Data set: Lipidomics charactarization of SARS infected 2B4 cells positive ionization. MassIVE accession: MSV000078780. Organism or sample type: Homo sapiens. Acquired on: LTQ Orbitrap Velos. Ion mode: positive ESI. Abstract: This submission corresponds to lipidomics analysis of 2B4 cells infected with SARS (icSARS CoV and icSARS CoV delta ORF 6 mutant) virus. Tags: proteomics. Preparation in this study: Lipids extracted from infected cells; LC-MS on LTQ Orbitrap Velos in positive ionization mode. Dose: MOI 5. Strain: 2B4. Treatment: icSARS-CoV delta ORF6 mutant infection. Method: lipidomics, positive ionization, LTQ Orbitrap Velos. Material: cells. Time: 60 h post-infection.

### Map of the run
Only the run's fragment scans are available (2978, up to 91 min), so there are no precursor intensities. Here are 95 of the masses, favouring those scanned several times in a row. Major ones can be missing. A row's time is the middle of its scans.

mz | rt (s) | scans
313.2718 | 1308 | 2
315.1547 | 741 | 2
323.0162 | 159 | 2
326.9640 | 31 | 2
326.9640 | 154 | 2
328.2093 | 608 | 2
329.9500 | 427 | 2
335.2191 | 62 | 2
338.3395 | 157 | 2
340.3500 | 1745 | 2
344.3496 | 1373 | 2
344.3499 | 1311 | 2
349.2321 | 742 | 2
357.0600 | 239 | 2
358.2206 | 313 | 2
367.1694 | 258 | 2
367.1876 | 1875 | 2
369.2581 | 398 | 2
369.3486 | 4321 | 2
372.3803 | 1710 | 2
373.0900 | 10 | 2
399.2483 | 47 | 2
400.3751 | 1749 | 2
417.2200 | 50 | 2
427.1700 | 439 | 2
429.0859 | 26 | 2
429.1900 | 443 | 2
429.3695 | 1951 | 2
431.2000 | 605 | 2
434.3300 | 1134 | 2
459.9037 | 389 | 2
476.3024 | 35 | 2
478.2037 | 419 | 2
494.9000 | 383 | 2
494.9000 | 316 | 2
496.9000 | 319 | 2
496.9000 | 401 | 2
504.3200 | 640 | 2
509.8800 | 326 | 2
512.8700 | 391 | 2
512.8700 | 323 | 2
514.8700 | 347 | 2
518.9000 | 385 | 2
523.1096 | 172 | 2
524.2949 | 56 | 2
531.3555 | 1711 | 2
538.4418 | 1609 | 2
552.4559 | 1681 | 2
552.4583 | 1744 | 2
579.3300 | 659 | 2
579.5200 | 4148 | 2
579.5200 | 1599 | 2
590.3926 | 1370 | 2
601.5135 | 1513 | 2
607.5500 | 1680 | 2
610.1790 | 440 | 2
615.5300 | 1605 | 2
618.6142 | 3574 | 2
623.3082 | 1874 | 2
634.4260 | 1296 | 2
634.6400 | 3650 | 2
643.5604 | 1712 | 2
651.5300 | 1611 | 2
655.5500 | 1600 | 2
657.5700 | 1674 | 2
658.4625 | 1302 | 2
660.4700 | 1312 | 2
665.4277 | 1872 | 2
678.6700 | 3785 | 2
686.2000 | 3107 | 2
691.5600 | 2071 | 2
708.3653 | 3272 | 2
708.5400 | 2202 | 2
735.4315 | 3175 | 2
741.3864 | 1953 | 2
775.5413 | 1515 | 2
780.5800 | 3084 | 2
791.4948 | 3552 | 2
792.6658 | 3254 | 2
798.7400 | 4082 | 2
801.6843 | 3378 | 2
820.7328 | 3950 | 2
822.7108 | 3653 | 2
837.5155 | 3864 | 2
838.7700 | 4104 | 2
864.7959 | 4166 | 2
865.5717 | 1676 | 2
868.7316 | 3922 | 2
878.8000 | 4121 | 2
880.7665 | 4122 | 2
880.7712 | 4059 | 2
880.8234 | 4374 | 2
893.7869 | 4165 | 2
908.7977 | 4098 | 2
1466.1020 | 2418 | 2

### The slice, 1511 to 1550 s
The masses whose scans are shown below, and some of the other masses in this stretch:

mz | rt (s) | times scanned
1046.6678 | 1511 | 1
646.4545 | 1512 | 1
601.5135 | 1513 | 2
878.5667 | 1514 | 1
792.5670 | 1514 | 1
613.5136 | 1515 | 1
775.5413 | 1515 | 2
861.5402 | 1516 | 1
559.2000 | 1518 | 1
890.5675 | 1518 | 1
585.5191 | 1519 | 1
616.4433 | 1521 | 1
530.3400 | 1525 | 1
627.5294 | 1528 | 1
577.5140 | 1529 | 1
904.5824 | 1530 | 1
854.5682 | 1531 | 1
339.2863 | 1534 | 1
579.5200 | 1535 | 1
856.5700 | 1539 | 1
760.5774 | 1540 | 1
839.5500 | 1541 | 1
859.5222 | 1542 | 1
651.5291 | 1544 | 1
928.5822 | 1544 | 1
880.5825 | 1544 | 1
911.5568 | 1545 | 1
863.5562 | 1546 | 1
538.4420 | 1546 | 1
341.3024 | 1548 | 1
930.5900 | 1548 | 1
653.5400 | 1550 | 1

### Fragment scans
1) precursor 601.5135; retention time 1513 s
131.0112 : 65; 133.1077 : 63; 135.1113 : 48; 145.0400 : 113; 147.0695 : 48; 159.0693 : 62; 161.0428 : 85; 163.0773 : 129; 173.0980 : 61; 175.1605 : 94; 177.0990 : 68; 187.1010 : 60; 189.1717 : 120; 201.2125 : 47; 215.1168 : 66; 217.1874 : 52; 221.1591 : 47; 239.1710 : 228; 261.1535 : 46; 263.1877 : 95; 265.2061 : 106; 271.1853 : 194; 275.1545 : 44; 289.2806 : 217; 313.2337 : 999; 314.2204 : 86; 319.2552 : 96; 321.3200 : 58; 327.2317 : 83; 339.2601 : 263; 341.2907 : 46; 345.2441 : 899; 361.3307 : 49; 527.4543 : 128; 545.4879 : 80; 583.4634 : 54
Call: Composition C39H69O4+; not identified further. A better scan would help confirm this.

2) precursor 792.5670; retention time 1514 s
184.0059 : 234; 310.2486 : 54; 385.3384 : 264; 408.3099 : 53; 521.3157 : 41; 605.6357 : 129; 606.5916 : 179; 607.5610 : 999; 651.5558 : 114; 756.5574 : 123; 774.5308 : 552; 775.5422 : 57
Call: PS 36:0, C42H82NO10P, [M+H]+; phosphatidylserine by its class-specific fragments. Sum composition; the individual chains are not resolved.
Peaks: 310.2486 = C15H37NO3P+; 607.5610 = C39H75O4+; 775.5422 = C42H80O10P+ loss of NH3

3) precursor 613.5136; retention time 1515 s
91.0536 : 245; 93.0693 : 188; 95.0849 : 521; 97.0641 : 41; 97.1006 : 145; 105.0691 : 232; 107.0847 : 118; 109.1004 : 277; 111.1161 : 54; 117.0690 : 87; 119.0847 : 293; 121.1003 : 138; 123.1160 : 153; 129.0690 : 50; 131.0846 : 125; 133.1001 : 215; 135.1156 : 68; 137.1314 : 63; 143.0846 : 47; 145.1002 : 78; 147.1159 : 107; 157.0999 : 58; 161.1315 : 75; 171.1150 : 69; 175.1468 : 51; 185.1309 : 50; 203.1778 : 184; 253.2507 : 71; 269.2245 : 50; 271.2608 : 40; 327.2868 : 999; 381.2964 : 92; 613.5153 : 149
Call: Ion formula probably C40H69O4+.
Peaks: 91.0536 = C7H7+; 93.0693 = C7H9+; 95.0849 = C7H11+; 97.0641 = C6H9O+; 97.1006 = C7H13+; 105.0691 = C8H9+; 107.0847 = C8H11+; 109.1004 = C8H13+; 111.1161 = C8H15+; 117.0690 = C9H9+; 119.0847 = C9H11+; 121.1003 = C9H13+; 123.1160 = C9H15+; 129.0690 = C10H9+; 131.0846 = C10H11+; 133.1001 = C10H13+; 135.1156 = C10H15+; 137.1314 = C10H17+; 143.0846 = C11H11+; 145.1002 = C11H13+; 147.1159 = C11H15+; 157.0999 = C12H13+; 161.1315 = C12H17+; 171.1150 = C13H15+; 175.1468 = C13H19+; 185.1309 = C14H17+; 203.1778 = C15H23+; 253.2507 = C17H33O+; 269.2245 = C20H29+; 271.2608 = C17H35O2+; 327.2868 = C20H39O3+; 381.2964 = C23H41O4+; 613.5153 = precursor

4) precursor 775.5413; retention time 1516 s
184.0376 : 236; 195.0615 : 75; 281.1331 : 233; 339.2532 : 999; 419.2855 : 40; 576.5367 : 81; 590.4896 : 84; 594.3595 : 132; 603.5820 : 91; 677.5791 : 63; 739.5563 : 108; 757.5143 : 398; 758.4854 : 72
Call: Ion formula probably C42H80O10P+. A better scan would help confirm this.

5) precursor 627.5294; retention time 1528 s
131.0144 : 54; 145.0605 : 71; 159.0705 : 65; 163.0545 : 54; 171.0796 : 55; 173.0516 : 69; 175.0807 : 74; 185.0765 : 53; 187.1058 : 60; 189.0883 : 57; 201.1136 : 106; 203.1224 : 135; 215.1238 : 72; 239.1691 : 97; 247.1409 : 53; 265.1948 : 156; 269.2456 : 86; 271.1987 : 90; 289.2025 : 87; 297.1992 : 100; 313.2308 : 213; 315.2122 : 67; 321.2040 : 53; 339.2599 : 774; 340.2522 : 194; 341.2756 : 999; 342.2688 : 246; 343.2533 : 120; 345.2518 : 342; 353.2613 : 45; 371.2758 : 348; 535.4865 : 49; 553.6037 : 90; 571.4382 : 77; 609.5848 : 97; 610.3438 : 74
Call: Composition C41H71O4+; not identified further. A better scan would help confirm this. Much of the strong signal is not assigned to this ion.

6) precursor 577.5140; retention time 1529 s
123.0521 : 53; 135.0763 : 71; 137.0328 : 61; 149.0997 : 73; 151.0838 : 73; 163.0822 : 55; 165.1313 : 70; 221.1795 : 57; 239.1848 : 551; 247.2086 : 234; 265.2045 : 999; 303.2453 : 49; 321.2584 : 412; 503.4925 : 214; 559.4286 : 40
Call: Composition C37H69O4+; not identified further. A better scan would help confirm this.

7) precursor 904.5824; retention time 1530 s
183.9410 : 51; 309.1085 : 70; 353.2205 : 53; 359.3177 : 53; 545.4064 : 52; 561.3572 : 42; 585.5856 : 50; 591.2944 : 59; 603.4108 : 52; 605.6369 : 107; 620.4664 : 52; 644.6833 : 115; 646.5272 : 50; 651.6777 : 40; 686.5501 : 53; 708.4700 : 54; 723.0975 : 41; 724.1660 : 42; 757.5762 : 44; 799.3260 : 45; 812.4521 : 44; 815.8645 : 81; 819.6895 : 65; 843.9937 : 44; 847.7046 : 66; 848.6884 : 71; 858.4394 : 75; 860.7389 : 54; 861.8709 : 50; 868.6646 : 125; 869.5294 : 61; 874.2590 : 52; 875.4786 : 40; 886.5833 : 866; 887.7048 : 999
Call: Ion formula probably C47H87NO13P+. A better scan would help confirm this.

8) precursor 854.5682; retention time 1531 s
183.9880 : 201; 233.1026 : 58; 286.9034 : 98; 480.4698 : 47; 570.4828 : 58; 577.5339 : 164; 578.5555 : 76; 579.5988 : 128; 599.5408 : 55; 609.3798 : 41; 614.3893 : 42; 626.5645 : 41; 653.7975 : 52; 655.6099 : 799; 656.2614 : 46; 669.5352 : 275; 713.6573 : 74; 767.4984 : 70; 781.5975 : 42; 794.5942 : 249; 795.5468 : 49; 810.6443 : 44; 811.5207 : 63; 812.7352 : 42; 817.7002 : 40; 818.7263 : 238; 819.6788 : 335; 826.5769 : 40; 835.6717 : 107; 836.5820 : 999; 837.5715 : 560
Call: Ion formula probably C43H85NO13P+. A better scan would help confirm this.

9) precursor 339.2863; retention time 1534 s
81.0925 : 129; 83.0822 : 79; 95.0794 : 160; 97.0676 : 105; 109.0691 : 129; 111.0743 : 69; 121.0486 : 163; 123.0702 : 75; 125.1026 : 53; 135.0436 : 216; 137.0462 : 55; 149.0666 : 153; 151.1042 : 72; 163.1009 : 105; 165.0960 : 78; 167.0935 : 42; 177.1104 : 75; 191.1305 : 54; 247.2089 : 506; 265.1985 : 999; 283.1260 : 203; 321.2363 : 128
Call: Ion formula probably C21H39O3+. A better scan would help confirm this. Much of the strong signal is not assigned to this ion.

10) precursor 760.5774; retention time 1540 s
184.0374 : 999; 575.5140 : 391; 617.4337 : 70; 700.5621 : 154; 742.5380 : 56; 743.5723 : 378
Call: Composition C42H83NO8P+; not identified further. (p = 0.95). Likely class: Glycerophospholipids.
Peaks: 184.0374 = C11H6NO2+; 700.5621 = C40H79NO6P+ loss of C2H4O2

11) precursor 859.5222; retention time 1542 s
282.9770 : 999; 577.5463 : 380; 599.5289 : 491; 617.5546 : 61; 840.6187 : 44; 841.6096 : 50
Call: Ion formula probably C43H81NaO13P+. A better scan would help confirm this.

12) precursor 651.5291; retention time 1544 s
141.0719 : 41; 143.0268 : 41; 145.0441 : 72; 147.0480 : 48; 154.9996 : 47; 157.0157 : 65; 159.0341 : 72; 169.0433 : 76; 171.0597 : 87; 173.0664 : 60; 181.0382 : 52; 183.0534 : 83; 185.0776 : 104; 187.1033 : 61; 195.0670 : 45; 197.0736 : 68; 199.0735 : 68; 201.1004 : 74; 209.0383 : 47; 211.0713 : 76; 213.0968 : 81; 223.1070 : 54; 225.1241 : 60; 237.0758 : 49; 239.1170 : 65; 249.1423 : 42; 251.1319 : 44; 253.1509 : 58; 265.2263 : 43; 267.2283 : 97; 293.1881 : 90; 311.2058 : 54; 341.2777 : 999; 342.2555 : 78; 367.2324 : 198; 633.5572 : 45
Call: Composition C43H71O4+; not identified further. A better scan would help confirm this. Much of the strong signal is not assigned to this ion.

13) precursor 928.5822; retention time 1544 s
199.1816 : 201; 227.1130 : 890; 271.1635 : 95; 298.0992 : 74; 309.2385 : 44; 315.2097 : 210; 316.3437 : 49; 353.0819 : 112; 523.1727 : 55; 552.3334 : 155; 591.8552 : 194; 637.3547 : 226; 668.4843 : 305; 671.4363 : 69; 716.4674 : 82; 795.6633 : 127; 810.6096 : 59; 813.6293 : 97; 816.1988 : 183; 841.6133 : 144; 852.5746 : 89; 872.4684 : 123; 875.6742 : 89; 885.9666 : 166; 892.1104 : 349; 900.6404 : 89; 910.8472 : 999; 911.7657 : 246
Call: Ion formula probably C49H87NO13P+. A better scan would help confirm this. Much of the strong signal is not assigned to this ion.

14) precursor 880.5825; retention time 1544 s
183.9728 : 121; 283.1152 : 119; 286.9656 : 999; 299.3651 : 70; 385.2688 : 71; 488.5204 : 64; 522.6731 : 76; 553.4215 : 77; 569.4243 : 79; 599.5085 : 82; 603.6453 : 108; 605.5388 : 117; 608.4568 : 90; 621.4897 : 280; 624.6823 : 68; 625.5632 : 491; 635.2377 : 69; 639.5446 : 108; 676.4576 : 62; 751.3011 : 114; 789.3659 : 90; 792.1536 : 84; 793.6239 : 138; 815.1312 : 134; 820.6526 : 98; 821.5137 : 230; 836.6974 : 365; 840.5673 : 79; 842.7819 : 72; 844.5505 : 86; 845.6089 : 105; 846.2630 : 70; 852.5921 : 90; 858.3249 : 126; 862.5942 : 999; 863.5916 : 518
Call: Ion formula probably C45H87NO13P+. This ion alone may not settle the call.

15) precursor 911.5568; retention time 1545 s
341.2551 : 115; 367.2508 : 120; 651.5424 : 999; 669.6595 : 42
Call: Tentatively the lipid PI 40:6 (C49H83O13P, [M+H]+). A better scan would help confirm this. (p = 0.67)

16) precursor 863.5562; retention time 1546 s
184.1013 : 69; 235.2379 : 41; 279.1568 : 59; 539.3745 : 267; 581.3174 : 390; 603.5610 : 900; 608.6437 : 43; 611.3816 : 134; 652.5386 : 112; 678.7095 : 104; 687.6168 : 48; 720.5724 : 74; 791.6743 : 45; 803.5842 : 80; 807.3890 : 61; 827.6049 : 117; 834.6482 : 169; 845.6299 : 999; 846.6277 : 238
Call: Ion formula probably C45H84O13P+. A better scan would help confirm this.

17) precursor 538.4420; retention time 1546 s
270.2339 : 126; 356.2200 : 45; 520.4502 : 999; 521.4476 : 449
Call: Ion formula probably C32H60NO5+. A better scan would help confirm this.

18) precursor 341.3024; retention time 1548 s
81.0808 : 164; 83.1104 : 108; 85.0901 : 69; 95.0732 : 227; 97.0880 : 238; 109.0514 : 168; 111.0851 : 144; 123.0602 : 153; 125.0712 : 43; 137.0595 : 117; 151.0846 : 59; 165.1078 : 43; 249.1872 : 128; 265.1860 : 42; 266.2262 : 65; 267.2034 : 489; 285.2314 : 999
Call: Ion formula probably C21H41O3+. A better scan would help confirm this. Much of the strong signal is not assigned to this ion.

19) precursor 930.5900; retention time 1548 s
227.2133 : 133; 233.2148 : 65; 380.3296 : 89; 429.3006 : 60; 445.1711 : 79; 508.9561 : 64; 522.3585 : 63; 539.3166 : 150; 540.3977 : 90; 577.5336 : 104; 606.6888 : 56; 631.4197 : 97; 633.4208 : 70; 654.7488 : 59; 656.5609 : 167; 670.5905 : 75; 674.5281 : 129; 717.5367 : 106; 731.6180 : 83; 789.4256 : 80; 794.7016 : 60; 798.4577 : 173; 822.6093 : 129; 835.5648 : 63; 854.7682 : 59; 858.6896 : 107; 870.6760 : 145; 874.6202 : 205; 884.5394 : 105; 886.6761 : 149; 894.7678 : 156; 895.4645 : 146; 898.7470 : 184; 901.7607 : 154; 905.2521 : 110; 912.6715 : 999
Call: Ion formula probably C49H87NO13P+. The selected precursor is its M+2 isotope peak.

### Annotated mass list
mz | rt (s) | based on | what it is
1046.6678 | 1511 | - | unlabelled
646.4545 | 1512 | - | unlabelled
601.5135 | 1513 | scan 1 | probably C39H69O4+
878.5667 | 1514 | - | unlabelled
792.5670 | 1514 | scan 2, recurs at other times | PS 36:0, C42H82NO10P [M+H]+ (perhaps background, or a peak's tail)
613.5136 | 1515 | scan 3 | tentatively C40H69O4+
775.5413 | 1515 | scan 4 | tentatively C42H80O10P+
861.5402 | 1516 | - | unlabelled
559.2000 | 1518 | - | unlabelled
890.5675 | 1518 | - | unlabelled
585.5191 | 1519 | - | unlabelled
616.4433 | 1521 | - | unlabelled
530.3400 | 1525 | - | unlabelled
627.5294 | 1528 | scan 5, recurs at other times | probably C41H71O4+ (the spectrum may be mixed) (perhaps background, or a peak's tail)
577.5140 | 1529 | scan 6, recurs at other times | probably C37H69O4+ (perhaps background, or a peak's tail)
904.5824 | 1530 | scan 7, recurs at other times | tentatively C47H87NO13P+ (perhaps background, or a peak's tail)
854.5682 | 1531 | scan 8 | tentatively C43H85NO13P+
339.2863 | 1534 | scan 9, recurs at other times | tentatively C21H39O3+ (the spectrum may be mixed) (perhaps background, or a peak's tail)
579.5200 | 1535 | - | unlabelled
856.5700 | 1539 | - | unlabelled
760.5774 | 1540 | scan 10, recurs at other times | C42H83NO8P+ (perhaps background, or a peak's tail)
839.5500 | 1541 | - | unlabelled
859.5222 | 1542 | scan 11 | tentatively C43H81NaO13P+
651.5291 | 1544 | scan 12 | probably C43H71O4+ (the spectrum may be mixed)
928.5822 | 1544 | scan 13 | tentatively C49H87NO13P+ (the spectrum may be mixed)
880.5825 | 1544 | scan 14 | tentatively C45H87NO13P+
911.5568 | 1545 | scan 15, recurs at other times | tentatively PI 40:6, C49H83O13P [M+H]+ (perhaps background, or a peak's tail)
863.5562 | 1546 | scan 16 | tentatively C45H84O13P+
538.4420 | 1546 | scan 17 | tentatively C32H60NO5+
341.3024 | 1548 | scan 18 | tentatively C21H41O3+ (the spectrum may be mixed)
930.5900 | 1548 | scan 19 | perhaps an isotope peak of C49H87NO13P+
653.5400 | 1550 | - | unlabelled